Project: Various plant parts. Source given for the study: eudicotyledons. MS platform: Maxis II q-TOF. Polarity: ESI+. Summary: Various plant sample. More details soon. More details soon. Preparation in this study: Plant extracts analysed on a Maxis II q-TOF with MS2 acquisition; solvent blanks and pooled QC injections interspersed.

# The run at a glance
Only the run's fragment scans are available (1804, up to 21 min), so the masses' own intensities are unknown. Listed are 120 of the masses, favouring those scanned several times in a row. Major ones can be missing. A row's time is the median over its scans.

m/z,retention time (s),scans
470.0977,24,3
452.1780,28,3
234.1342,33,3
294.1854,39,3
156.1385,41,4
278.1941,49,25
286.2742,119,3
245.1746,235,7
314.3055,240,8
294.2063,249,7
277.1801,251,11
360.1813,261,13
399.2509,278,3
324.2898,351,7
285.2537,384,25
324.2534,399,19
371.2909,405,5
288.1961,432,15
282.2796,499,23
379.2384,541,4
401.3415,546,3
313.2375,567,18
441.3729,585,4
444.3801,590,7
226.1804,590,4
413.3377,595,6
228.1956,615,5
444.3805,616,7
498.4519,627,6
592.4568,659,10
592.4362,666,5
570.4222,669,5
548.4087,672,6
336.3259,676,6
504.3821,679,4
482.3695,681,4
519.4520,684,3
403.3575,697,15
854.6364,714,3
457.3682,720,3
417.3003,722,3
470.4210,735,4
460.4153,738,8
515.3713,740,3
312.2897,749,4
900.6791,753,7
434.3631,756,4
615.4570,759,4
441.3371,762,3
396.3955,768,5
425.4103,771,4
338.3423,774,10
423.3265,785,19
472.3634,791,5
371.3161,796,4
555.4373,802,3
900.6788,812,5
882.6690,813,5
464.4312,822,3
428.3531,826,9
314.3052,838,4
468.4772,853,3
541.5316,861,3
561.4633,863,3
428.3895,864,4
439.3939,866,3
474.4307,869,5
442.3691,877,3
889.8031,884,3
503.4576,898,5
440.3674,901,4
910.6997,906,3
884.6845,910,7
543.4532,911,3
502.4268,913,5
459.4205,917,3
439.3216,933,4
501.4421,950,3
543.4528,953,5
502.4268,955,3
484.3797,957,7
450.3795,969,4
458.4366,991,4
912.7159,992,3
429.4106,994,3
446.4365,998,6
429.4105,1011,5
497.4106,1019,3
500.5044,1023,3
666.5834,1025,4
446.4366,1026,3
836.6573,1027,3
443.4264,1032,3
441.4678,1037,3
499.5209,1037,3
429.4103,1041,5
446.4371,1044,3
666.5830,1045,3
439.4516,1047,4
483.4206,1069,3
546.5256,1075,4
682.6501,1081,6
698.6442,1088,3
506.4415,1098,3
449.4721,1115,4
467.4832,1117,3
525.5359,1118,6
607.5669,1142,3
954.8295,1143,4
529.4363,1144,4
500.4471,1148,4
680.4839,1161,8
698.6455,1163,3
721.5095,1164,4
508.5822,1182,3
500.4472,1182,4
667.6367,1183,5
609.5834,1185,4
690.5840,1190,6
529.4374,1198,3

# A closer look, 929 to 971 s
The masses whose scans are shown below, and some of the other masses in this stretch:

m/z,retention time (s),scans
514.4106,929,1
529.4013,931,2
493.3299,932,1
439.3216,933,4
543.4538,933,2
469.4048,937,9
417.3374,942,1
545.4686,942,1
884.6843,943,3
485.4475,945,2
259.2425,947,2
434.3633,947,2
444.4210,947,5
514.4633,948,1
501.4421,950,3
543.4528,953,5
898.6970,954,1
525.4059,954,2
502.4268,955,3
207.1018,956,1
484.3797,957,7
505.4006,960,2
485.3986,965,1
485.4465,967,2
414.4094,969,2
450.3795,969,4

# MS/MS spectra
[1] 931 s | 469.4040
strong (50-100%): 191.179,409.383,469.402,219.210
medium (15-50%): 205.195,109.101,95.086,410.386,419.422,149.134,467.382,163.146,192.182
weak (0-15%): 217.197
Ion C32H53O2+, likely [M+H]+ of C32H52O2; structure open. Estimated probability 0.74. Likely class: Prenol lipids.
Assigned peaks:
m/z 95.086 C7H11+
m/z 109.101 C8H13+
m/z 205.195 C15H25+
m/z 219.210 C16H27+
m/z 409.383 C30H49+ (loss of C2H4O2)
m/z 469.402 C32H53O2+ (precursor)
Ranked candidates for C32H52O2 [M+H]+:
beta-amyrin acetate, CC(=O)OC1CCC2(C)C(CCC3(C)C2CC=C2C4CC(C)(C)CCC4(C)CCC23C)C1(C)C 0.05
CC(=O)OC1CCC2(C)C(CCC3(C)C2CC=C2C4C(C)C(C)CCC4(C)CCC23C)C1(C)C 0.05
other 0.90

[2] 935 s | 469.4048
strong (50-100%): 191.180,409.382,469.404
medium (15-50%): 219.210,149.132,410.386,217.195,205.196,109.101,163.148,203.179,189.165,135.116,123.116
Ion C32H53O2+, likely [M+H]+ of C32H52O2; structure open. Estimated probability 0.74. Likely class: Prenol lipids.
Assigned peaks:
m/z 109.101 C8H13+
m/z 189.165 C14H21+
m/z 203.179 C15H23+
m/z 205.196 C15H25+
m/z 217.195 C16H25+
m/z 219.210 C16H27+
m/z 409.382 C30H49+ (loss of C2H4O2)
m/z 469.404 C32H53O2+ (precursor)
Ranked candidates for C32H52O2 [M+H]+:
beta-amyrin acetate, CC(=O)OC1CCC2(C)C(CCC3(C)C2CC=C2C4CC(C)(C)CCC4(C)CCC23C)C1(C)C 0.05
CC(=O)OC1CCC2(C)C(CCC3(C)C2CC=C2C4C(C)C(C)CCC4(C)CCC23C)C1(C)C 0.05
other 0.90

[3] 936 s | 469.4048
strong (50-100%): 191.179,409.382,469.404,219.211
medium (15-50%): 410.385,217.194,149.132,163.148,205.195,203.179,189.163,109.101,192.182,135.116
Ion C32H53O2+, likely [M+H]+ of C32H52O2; structure open. Estimated probability 0.74. Likely class: Prenol lipids.
Assigned peaks:
m/z 109.101 C8H13+
m/z 189.163 C14H21+
m/z 203.179 C15H23+
m/z 205.195 C15H25+
m/z 217.194 C16H25+
m/z 219.211 C16H27+
m/z 409.382 C30H49+ (loss of C2H4O2)
m/z 469.404 C32H53O2+ (precursor)
Ranked candidates for C32H52O2 [M+H]+:
beta-amyrin acetate, CC(=O)OC1CCC2(C)C(CCC3(C)C2CC=C2C4CC(C)(C)CCC4(C)CCC23C)C1(C)C 0.05
CC(=O)OC1CCC2(C)C(CCC3(C)C2CC=C2C4C(C)C(C)CCC4(C)CCC23C)C1(C)C 0.05
other 0.90

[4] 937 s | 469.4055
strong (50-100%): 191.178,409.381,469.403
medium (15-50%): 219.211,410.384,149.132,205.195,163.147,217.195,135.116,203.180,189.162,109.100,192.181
Ion C32H53O2+, likely [M+H]+ of C32H52O2; structure open. Estimated probability 0.74. Likely class: Prenol lipids.
Assigned peaks:
m/z 109.100 C8H13+
m/z 203.180 C15H23+
m/z 205.195 C15H25+
m/z 217.195 C16H25+
m/z 219.211 C16H27+
m/z 409.381 C30H49+ (loss of C2H4O2)
m/z 469.403 C32H53O2+ (precursor)
Ranked candidates for C32H52O2 [M+H]+:
beta-amyrin acetate, CC(=O)OC1CCC2(C)C(CCC3(C)C2CC=C2C4CC(C)(C)CCC4(C)CCC23C)C1(C)C 0.05
CC(=O)OC1CCC2(C)C(CCC3(C)C2CC=C2C4C(C)C(C)CCC4(C)CCC23C)C1(C)C 0.05
other 0.90

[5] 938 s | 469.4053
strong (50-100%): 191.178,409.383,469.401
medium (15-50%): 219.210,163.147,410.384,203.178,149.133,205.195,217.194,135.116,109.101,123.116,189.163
Ion C32H53O2+, likely [M+H]+ of C32H52O2; structure open. Estimated probability 0.74. Likely class: Prenol lipids.
Assigned peaks:
m/z 109.101 C8H13+
m/z 189.163 C14H21+
m/z 203.178 C15H23+
m/z 205.195 C15H25+
m/z 217.194 C16H25+
m/z 219.210 C16H27+
m/z 409.383 C30H49+ (loss of C2H4O2)
m/z 469.401 C32H53O2+ (precursor)
Ranked candidates for C32H52O2 [M+H]+:
beta-amyrin acetate, CC(=O)OC1CCC2(C)C(CCC3(C)C2CC=C2C4CC(C)(C)CCC4(C)CCC23C)C1(C)C 0.05
CC(=O)OC1CCC2(C)C(CCC3(C)C2CC=C2C4C(C)C(C)CCC4(C)CCC23C)C1(C)C 0.05
other 0.90

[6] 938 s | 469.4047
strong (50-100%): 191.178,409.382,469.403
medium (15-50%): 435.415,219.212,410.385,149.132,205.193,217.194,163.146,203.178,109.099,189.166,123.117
Ion C32H53O2+, likely [M+H]+ of C32H52O2; structure open. Estimated probability 0.73. Likely class: Prenol lipids.
Assigned peaks:
m/z 203.178 C15H23+
m/z 217.194 C16H25+
m/z 409.382 C30H49+ (loss of C2H4O2)
m/z 469.403 C32H53O2+ (precursor)
Ranked candidates for C32H52O2 [M+H]+:
beta-amyrin acetate, CC(=O)OC1CCC2(C)C(CCC3(C)C2CC=C2C4CC(C)(C)CCC4(C)CCC23C)C1(C)C 0.05
CC(=O)OC1CCC2(C)C(CCC3(C)C2CC=C2C4C(C)C(C)CCC4(C)CCC23C)C1(C)C 0.05
other 0.90

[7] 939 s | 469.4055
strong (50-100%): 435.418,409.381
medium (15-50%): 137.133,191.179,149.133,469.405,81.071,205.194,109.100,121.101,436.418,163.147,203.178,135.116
Ion C32H53O2+, likely [M+H]+ of C32H52O2; structure open. Estimated probability 0.95. Likely class: Prenol lipids.
Assigned peaks:
m/z 205.194 C15H25+
m/z 409.381 C30H49+ (loss of C2H4O2)
m/z 469.405 C32H53O2+ (precursor)
Ranked candidates for C32H52O2 [M+H]+:
lupeol acetate, C=C(C)C1CCC2(C)CCC3(C)C(CCC4C5(C)CCC(OC(C)=O)C(C)(C)C5CCC43C)C12 0.16
taraxasterol acetate, C=C1CCC2(C)CCC3(C)C(CCC4C5(C)CCC(OC(C)=O)C(C)(C)C5CCC43C)C2C1C 0.08
Germanicol acetate, CC(=O)OC1CCC2(C)C(CCC3(C)C2CCC2C4=CC(C)(C)CCC4(C)CCC23C)C1(C)C 0.05
Glutinol Acetate, CC(=O)OC1CCC2C(=CCC3C2(C)CCC2(C)C4CC(C)(C)CCC4(C)CCC32C)C1(C)C 0.03
other 0.68

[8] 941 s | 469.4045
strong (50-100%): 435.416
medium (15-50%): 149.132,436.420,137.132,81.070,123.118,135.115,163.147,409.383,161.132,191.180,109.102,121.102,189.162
Ion C32H53O2+, likely [M+H]+ of C32H52O2; structure open. Estimated probability 0.96. Likely class: Prenol lipids.
Assigned peaks:
m/z 81.070 C6H9+
m/z 109.102 C8H13+
m/z 161.132 C12H17+
m/z 409.383 C30H49+ (loss of C2H4O2)
Ranked candidates for C32H52O2 [M+H]+:
lupeol acetate, C=C(C)C1CCC2(C)CCC3(C)C(CCC4C5(C)CCC(OC(C)=O)C(C)(C)C5CCC43C)C12 0.16
taraxasterol acetate, C=C1CCC2(C)CCC3(C)C(CCC4C5(C)CCC(OC(C)=O)C(C)(C)C5CCC43C)C2C1C 0.08
Germanicol acetate, CC(=O)OC1CCC2(C)C(CCC3(C)C2CCC2C4=CC(C)(C)CCC4(C)CCC23C)C1(C)C 0.05
Glutinol Acetate, CC(=O)OC1CCC2C(=CCC3C2(C)CCC2(C)C4CC(C)(C)CCC4(C)CCC32C)C1(C)C 0.03
other 0.68

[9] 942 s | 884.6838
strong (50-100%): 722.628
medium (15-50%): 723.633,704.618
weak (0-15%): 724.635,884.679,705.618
Losses from the precursor: C6H10O5 to 722.628, C6H12O6 to 704.618. No formula scored well. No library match.

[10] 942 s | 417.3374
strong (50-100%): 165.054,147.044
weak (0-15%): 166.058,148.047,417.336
Ion C27H45O3+, likely [M+H]+ of C27H44O3; structure open. Estimated probability 0.91. Likely class: Cinnamic acids and derivatives.
Assigned peaks:
m/z 147.044 C9H7O2+
m/z 165.054 C9H9O3+
m/z 417.336 C27H45O3+ (precursor)
Ranked candidates for C27H44O3 [M+H]+:
Octadecyl cis-p-coumarate, CCCCCCCCCCCCCCCCCCOC(=O)C=Cc1ccc(O)cc1 0.45
3-(4-octadecoxyphenyl)prop-2-enoic acid, CCCCCCCCCCCCCCCCCCOc1ccc(C=CC(=O)O)cc1 0.16
other 0.39

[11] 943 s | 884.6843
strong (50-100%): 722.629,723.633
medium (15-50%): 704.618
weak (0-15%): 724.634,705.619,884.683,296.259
Losses from the precursor: C6H10O5 to 722.629, C6H12O6 to 704.618. No formula scored well. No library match.

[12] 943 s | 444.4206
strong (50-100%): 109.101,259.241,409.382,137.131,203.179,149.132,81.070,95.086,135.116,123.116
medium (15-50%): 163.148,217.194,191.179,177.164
Ion C30H54NO+, likely [M+NH4]+ of C30H50O; structure open. Estimated probability 0.95.
Assigned peaks:
m/z 81.070 C6H9+
m/z 95.086 C7H11+
m/z 109.101 C8H13+
m/z 177.164 C13H21+
m/z 203.179 C15H23+
m/z 217.194 C16H25+
m/z 259.241 C19H31+ (loss of C11H23NO)
m/z 409.382 C30H49+ (loss of H2O + NH3)
Ranked candidates:
2,3-Oxidosqualene, CC(C)=CCCC(C)=CCCC(C)=CCCC=C(C)CCC=C(C)CCC1OC1(C)C as [M+NH4]+ 0.18
C=CC(C)(O)CCC=C(C)CCC=C(C)CCC=C(C)CCC=C(C)CCC=C(C)C as [M+NH4]+ 0.04
12-hydroxysqualene, CC(C)=CCCC(C)=CCCC(C)=CCC(O)C=C(C)CCC=C(C)CCC=C(C)C as [M+NH4]+ 0.03
CC(C)=CCCC(C)(O)C1CCC2(C)C1CCC1C3(C)CCC(N)C(C)(C)C3CCC12C as [M+H]+ 0.03
other 0.72

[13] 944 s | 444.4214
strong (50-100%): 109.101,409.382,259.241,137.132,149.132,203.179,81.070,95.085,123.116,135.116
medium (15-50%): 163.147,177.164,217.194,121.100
Ion C30H54NO+, likely [M+NH4]+ of C30H50O; structure open. Estimated probability 0.86. Likely class: Prenol lipids.
Assigned peaks:
m/z 81.070 C6H9+
m/z 95.085 C7H11+
m/z 109.101 C8H13+
m/z 177.164 C13H21+
m/z 203.179 C15H23+
m/z 217.194 C16H25+
m/z 259.241 C19H31+ (loss of C11H23NO)
m/z 409.382 C30H49+ (loss of H2O + NH3)

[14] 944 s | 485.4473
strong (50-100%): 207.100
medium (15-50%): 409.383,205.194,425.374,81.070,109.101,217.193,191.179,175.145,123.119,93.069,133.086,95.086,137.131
Composition C32H57N2O+; not identified further. This ion alone may not settle the call.

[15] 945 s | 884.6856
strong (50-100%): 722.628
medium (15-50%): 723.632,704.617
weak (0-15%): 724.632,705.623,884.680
Losses from the precursor: C6H10O5 to 722.628, C6H12O6 to 704.617. No formula scored well. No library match.

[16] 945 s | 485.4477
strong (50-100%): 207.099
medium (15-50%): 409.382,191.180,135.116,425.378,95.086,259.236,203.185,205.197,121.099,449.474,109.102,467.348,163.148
Tentative composition C32H57N2O+. This ion alone may not settle the call.

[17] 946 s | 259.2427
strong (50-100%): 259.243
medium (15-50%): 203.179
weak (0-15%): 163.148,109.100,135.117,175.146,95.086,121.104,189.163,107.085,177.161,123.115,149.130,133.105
Composition C19H31+; not identified further. Estimated probability 1.00.
Assigned peaks:
m/z 95.086 C7H11+ (loss of C12H20)
m/z 107.085 C8H11+ (loss of C11H20)
m/z 109.100 C8H13+ (loss of C11H18)
m/z 189.163 C14H21+ (loss of C5H10)
m/z 203.179 C15H23+ (loss of C4H8)
m/z 259.243 C19H31+ (precursor)

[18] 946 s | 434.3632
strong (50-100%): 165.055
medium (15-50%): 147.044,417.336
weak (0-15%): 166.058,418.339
Comes out with scan 10, and the two masses fit one molecule, C27H44O3, as [M+H]+ there and [M+NH4]+ here. That would make the ion C27H48NO3+.
Assigned peaks:
m/z 147.044 C9H7O2+
m/z 165.055 C9H9O3+
m/z 417.336 C27H45O3+ (loss of NH3)

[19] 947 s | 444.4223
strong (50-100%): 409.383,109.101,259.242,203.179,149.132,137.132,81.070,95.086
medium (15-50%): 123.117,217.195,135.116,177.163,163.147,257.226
Ion C30H54NO+, likely [M+NH4]+ of C30H50O; structure open. Estimated probability 0.95.
Assigned peaks:
m/z 81.070 C6H9+
m/z 95.086 C7H11+
m/z 109.101 C8H13+
m/z 177.163 C13H21+
m/z 203.179 C15H23+
m/z 217.195 C16H25+
m/z 257.226 C19H29+ (loss of C11H25NO)
m/z 259.242 C19H31+ (loss of C11H23NO)
m/z 409.383 C30H49+ (loss of H2O + NH3)
Ranked candidates:
2,3-Oxidosqualene, CC(C)=CCCC(C)=CCCC(C)=CCCC=C(C)CCC=C(C)CCC1OC1(C)C as [M+NH4]+ 0.18
C=CC(C)(O)CCC=C(C)CCC=C(C)CCC=C(C)CCC=C(C)CCC=C(C)C as [M+NH4]+ 0.04
12-hydroxysqualene, CC(C)=CCCC(C)=CCCC(C)=CCC(O)C=C(C)CCC=C(C)CCC=C(C)C as [M+NH4]+ 0.03
CC(C)=CCCC(C)(O)C1CCC2(C)C1CCC1C3(C)CCC(N)C(C)(C)C3CCC12C as [M+H]+ 0.03
other 0.72

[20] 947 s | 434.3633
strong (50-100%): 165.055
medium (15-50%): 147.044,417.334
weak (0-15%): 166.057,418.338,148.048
Elutes with scan 10, and together they fit one molecule, C27H44O3, as [M+H]+ there and [M+NH4]+ here. So this ion is probably C27H48NO3+.
Assigned peaks:
m/z 147.044 C9H7O2+
m/z 165.055 C9H9O3+
m/z 417.334 C27H45O3+ (loss of NH3)

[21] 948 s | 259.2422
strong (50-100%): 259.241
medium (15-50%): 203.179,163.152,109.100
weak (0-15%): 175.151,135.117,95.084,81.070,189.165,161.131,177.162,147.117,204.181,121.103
Composition C19H31+; not identified further.

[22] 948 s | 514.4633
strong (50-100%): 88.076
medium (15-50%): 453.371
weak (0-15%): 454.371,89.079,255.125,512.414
Small ions: 88.076 C4H10NO+. Candidate ion formulas, none certain: C34H60NO2+ 0.17. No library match.

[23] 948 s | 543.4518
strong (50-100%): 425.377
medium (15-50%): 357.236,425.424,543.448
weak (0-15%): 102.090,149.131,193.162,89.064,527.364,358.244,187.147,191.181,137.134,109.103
Tentative composition C34H59N2O3+. This ion alone may not settle the call. Estimated probability 0.86.
Assigned peaks:
m/z 102.090 C5H12NO+
m/z 187.147 C14H19+
m/z 425.377 C30H49O+ (loss of C4H10N2O2)
m/z 543.448 C34H59N2O3+ (precursor)

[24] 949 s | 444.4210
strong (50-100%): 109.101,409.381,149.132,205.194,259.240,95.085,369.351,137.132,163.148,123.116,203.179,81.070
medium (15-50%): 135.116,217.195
Ion C30H54NO+, likely [M+NH4]+ of C30H50O; structure open. Estimated probability 0.95.
Assigned peaks:
m/z 81.070 C6H9+
m/z 95.085 C7H11+
m/z 109.101 C8H13+
m/z 203.179 C15H23+
m/z 205.194 C15H25+
m/z 217.195 C16H25+
m/z 259.240 C19H31+ (loss of C11H23NO)
m/z 369.351 C27H45+ (loss of C3H9NO)
m/z 409.381 C30H49+ (loss of H2O + NH3)
Ranked candidates:
2,3-Oxidosqualene, CC(C)=CCCC(C)=CCCC(C)=CCCC=C(C)CCC=C(C)CCC1OC1(C)C as [M+NH4]+ 0.18
C=CC(C)(O)CCC=C(C)CCC=C(C)CCC=C(C)CCC=C(C)CCC=C(C)C as [M+NH4]+ 0.04
12-hydroxysqualene, CC(C)=CCCC(C)=CCCC(C)=CCC(O)C=C(C)CCC=C(C)CCC=C(C)C as [M+NH4]+ 0.03
CC(C)=CCCC(C)(O)C1CCC2(C)C1CCC1C3(C)CCC(N)C(C)(C)C3CCC12C as [M+H]+ 0.03
other 0.72

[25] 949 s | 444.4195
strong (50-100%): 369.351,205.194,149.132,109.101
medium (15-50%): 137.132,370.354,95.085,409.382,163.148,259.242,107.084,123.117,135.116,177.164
Ion C30H54NO+, likely [M+NH4]+ of C30H50O; structure open. Estimated probability 0.92.
Assigned peaks:
m/z 95.085 C7H11+
m/z 109.101 C8H13+
m/z 177.164 C13H21+
m/z 205.194 C15H25+
m/z 259.242 C19H31+ (loss of C11H23NO)
m/z 369.351 C27H45+ (loss of C3H9NO)
m/z 409.382 C30H49+ (loss of H2O + NH3)
Ranked candidates:
2,3-Oxidosqualene, CC(C)=CCCC(C)=CCCC(C)=CCCC=C(C)CCC=C(C)CCC1OC1(C)C as [M+NH4]+ 0.18
C=CC(C)(O)CCC=C(C)CCC=C(C)CCC=C(C)CCC=C(C)CCC=C(C)C as [M+NH4]+ 0.04
12-hydroxysqualene, CC(C)=CCCC(C)=CCCC(C)=CCC(O)C=C(C)CCC=C(C)CCC=C(C)C as [M+NH4]+ 0.03
CC(C)=CCCC(C)(O)C1CCC2(C)C1CCC1C3(C)CCC(N)C(C)(C)C3CCC12C as [M+H]+ 0.03
other 0.72

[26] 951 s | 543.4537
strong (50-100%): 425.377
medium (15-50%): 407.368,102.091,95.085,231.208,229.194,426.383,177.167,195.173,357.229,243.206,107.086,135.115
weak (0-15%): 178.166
Tentative composition C34H59N2O3+. This ion alone may not settle the call. Estimated probability 0.67.
Assigned peaks:
m/z 95.085 C7H11+
m/z 102.091 C5H12NO+
m/z 107.086 C8H11+
m/z 229.194 C17H25+
m/z 243.206 C13H27N2O2+
m/z 357.229 C22H31NO3+•
m/z 407.368 C30H47+ (loss of C4H12N2O3)
m/z 425.377 C30H49O+ (loss of C4H10N2O2)

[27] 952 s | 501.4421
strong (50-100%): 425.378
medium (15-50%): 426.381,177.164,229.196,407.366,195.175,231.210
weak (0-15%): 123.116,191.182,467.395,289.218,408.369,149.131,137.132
Tentative composition C32H57N2O2+. This ion alone may not settle the call. Estimated probability 0.67.
Assigned peaks:
m/z 177.164 C13H21+
m/z 195.175 C13H23O+
m/z 229.196 C17H25+
m/z 231.210 C17H27+
m/z 407.366 C30H47+
m/z 425.378 C30H49O+ (loss of C2H8N2O)

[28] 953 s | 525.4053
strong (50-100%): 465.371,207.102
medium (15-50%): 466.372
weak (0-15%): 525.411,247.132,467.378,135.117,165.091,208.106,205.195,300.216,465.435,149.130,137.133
Composition C33H53N2O3+; not identified further. This ion alone may not settle the call. Estimated probability 0.96.
Assigned peaks:
m/z 165.091 C10H13O2+
m/z 205.195 C15H25+
m/z 207.102 C12H15O3+
m/z 247.132 C15H19O3+
m/z 465.371 C32H49O2+ (loss of CH4N2O)

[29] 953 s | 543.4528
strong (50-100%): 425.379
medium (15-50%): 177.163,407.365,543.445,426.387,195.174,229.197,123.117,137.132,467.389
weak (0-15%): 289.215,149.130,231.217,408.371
Tentative composition C34H59N2O3+. This ion alone may not settle the call. Estimated probability 0.85.
Assigned peaks:
m/z 177.163 C13H21+
m/z 195.174 C13H23O+
m/z 289.215 C19H29O2+
m/z 407.365 C30H47+ (loss of C4H12N2O3)
m/z 425.379 C30H49O+ (loss of C4H10N2O2)
m/z 426.387 C30H50O+•
m/z 467.389 C32H51O2+ (loss of C2H8N2O)

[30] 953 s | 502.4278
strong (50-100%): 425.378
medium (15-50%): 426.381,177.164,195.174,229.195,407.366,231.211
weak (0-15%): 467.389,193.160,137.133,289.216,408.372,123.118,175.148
Ion C32H56NO3+, likely [M+NH4]+ of C32H52O3; structure open. Estimated probability 0.94.
Assigned peaks:
m/z 175.148 C13H19+
m/z 177.164 C13H21+
m/z 195.174 C13H23O+
m/z 229.195 C17H25+
m/z 231.211 C17H27+
m/z 289.216 C19H29O2+
m/z 407.366 C30H47+
m/z 425.378 C30H49O+ (loss of C2H7NO2)
m/z 467.389 C32H51O2+ (loss of H2O + NH3)

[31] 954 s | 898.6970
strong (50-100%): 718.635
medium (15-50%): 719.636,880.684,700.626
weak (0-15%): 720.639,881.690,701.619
Losses from the precursor: H2O to 880.684, C6H12O6 to 718.635. No formula scored well. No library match.

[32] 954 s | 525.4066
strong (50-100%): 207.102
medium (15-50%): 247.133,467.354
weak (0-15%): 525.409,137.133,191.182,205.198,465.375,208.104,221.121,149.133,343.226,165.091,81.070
Composition C33H53N2O3+; not identified further. This ion alone may not settle the call. Estimated probability 0.93.
Assigned peaks:
m/z 207.102 C12H15O3+
m/z 247.133 C15H19O3+
m/z 343.226 C22H31O3+ (loss of C11H22N2)
m/z 467.354 C31H47O3+ (loss of C2H6N2)
m/z 525.409 C33H53N2O3+ (precursor)

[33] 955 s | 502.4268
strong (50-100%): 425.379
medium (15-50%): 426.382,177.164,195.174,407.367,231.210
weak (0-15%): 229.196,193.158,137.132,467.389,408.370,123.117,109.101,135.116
Ion C32H56NO3+, likely [M+NH4]+ of C32H52O3; structure open. Estimated probability 0.93.
Assigned peaks:
m/z 109.101 C8H13+
m/z 177.164 C13H21+
m/z 193.158 C13H21O+
m/z 195.174 C13H23O+
m/z 229.196 C17H25+
m/z 231.210 C17H27+
m/z 407.367 C30H47+
m/z 425.379 C30H49O+ (loss of C2H7NO2)
m/z 467.389 C32H51O2+ (loss of H2O + NH3)

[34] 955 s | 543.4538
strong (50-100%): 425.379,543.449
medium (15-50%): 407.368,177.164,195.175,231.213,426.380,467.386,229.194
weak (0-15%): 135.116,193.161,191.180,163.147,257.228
Tentative composition C34H59N2O3+. This ion alone may not settle the call. Estimated probability 0.55.
Assigned peaks:
m/z 177.164 C13H21+
m/z 229.194 C17H25+
m/z 407.368 C30H47+ (loss of C4H12N2O3)
m/z 425.379 C30H49O+ (loss of C4H10N2O2)
m/z 467.386 C32H51O2+ (loss of C2H8N2O)
m/z 543.449 C34H59N2O3+ (precursor)

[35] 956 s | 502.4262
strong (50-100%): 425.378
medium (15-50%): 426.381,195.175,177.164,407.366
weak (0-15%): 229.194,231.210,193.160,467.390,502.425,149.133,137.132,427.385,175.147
Ion C32H56NO3+, likely [M+NH4]+ of C32H52O3; structure open. Estimated probability 0.94.
Assigned peaks:
m/z 175.147 C13H19+
m/z 177.164 C13H21+
m/z 195.175 C13H23O+
m/z 229.194 C17H25+
m/z 231.210 C17H27+
m/z 407.366 C30H47+
m/z 425.378 C30H49O+ (loss of C2H7NO2)
m/z 467.390 C32H51O2+ (loss of H2O + NH3)
m/z 502.425 C32H56NO3+ (precursor)

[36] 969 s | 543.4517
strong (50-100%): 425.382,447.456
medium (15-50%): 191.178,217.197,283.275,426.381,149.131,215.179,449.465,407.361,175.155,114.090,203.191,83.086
Tentative composition C34H59N2O3+. This ion alone may not settle the call.

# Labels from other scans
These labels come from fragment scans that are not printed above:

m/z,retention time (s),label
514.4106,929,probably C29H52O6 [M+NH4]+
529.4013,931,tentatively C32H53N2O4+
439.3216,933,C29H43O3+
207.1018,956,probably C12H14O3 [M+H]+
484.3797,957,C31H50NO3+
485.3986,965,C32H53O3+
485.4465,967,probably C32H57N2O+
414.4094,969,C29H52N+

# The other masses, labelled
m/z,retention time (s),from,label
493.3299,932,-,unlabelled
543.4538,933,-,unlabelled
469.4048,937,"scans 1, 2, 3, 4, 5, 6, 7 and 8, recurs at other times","probably C32H52O2 [M+H]+ (perhaps background, or a peak's tail)"
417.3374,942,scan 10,probably C27H44O3 [M+H]+
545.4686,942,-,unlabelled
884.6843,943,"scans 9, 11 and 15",unlabelled
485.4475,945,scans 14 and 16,probably C32H57N2O+
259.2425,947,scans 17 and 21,C19H31+
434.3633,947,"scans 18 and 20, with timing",probably [M+NH4]+ of the molecule that gives 417.3374 (C27H44O3)
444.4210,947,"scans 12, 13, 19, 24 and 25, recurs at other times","probably C30H50O [M+NH4]+ (perhaps background, or a peak's tail)"
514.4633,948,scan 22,unlabelled
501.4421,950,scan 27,tentatively C32H57N2O2+
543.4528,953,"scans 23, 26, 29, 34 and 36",tentatively C34H59N2O3+
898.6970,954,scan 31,unlabelled
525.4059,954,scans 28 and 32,probably C33H53N2O3+
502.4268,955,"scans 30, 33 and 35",probably C32H52O3 [M+NH4]+
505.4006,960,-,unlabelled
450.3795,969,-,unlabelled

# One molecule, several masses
- At 942 s, 2 masses probably come from one molecule, C27H44O3: 417.3374 [M+H]+ and 434.3633 [M+NH4]+.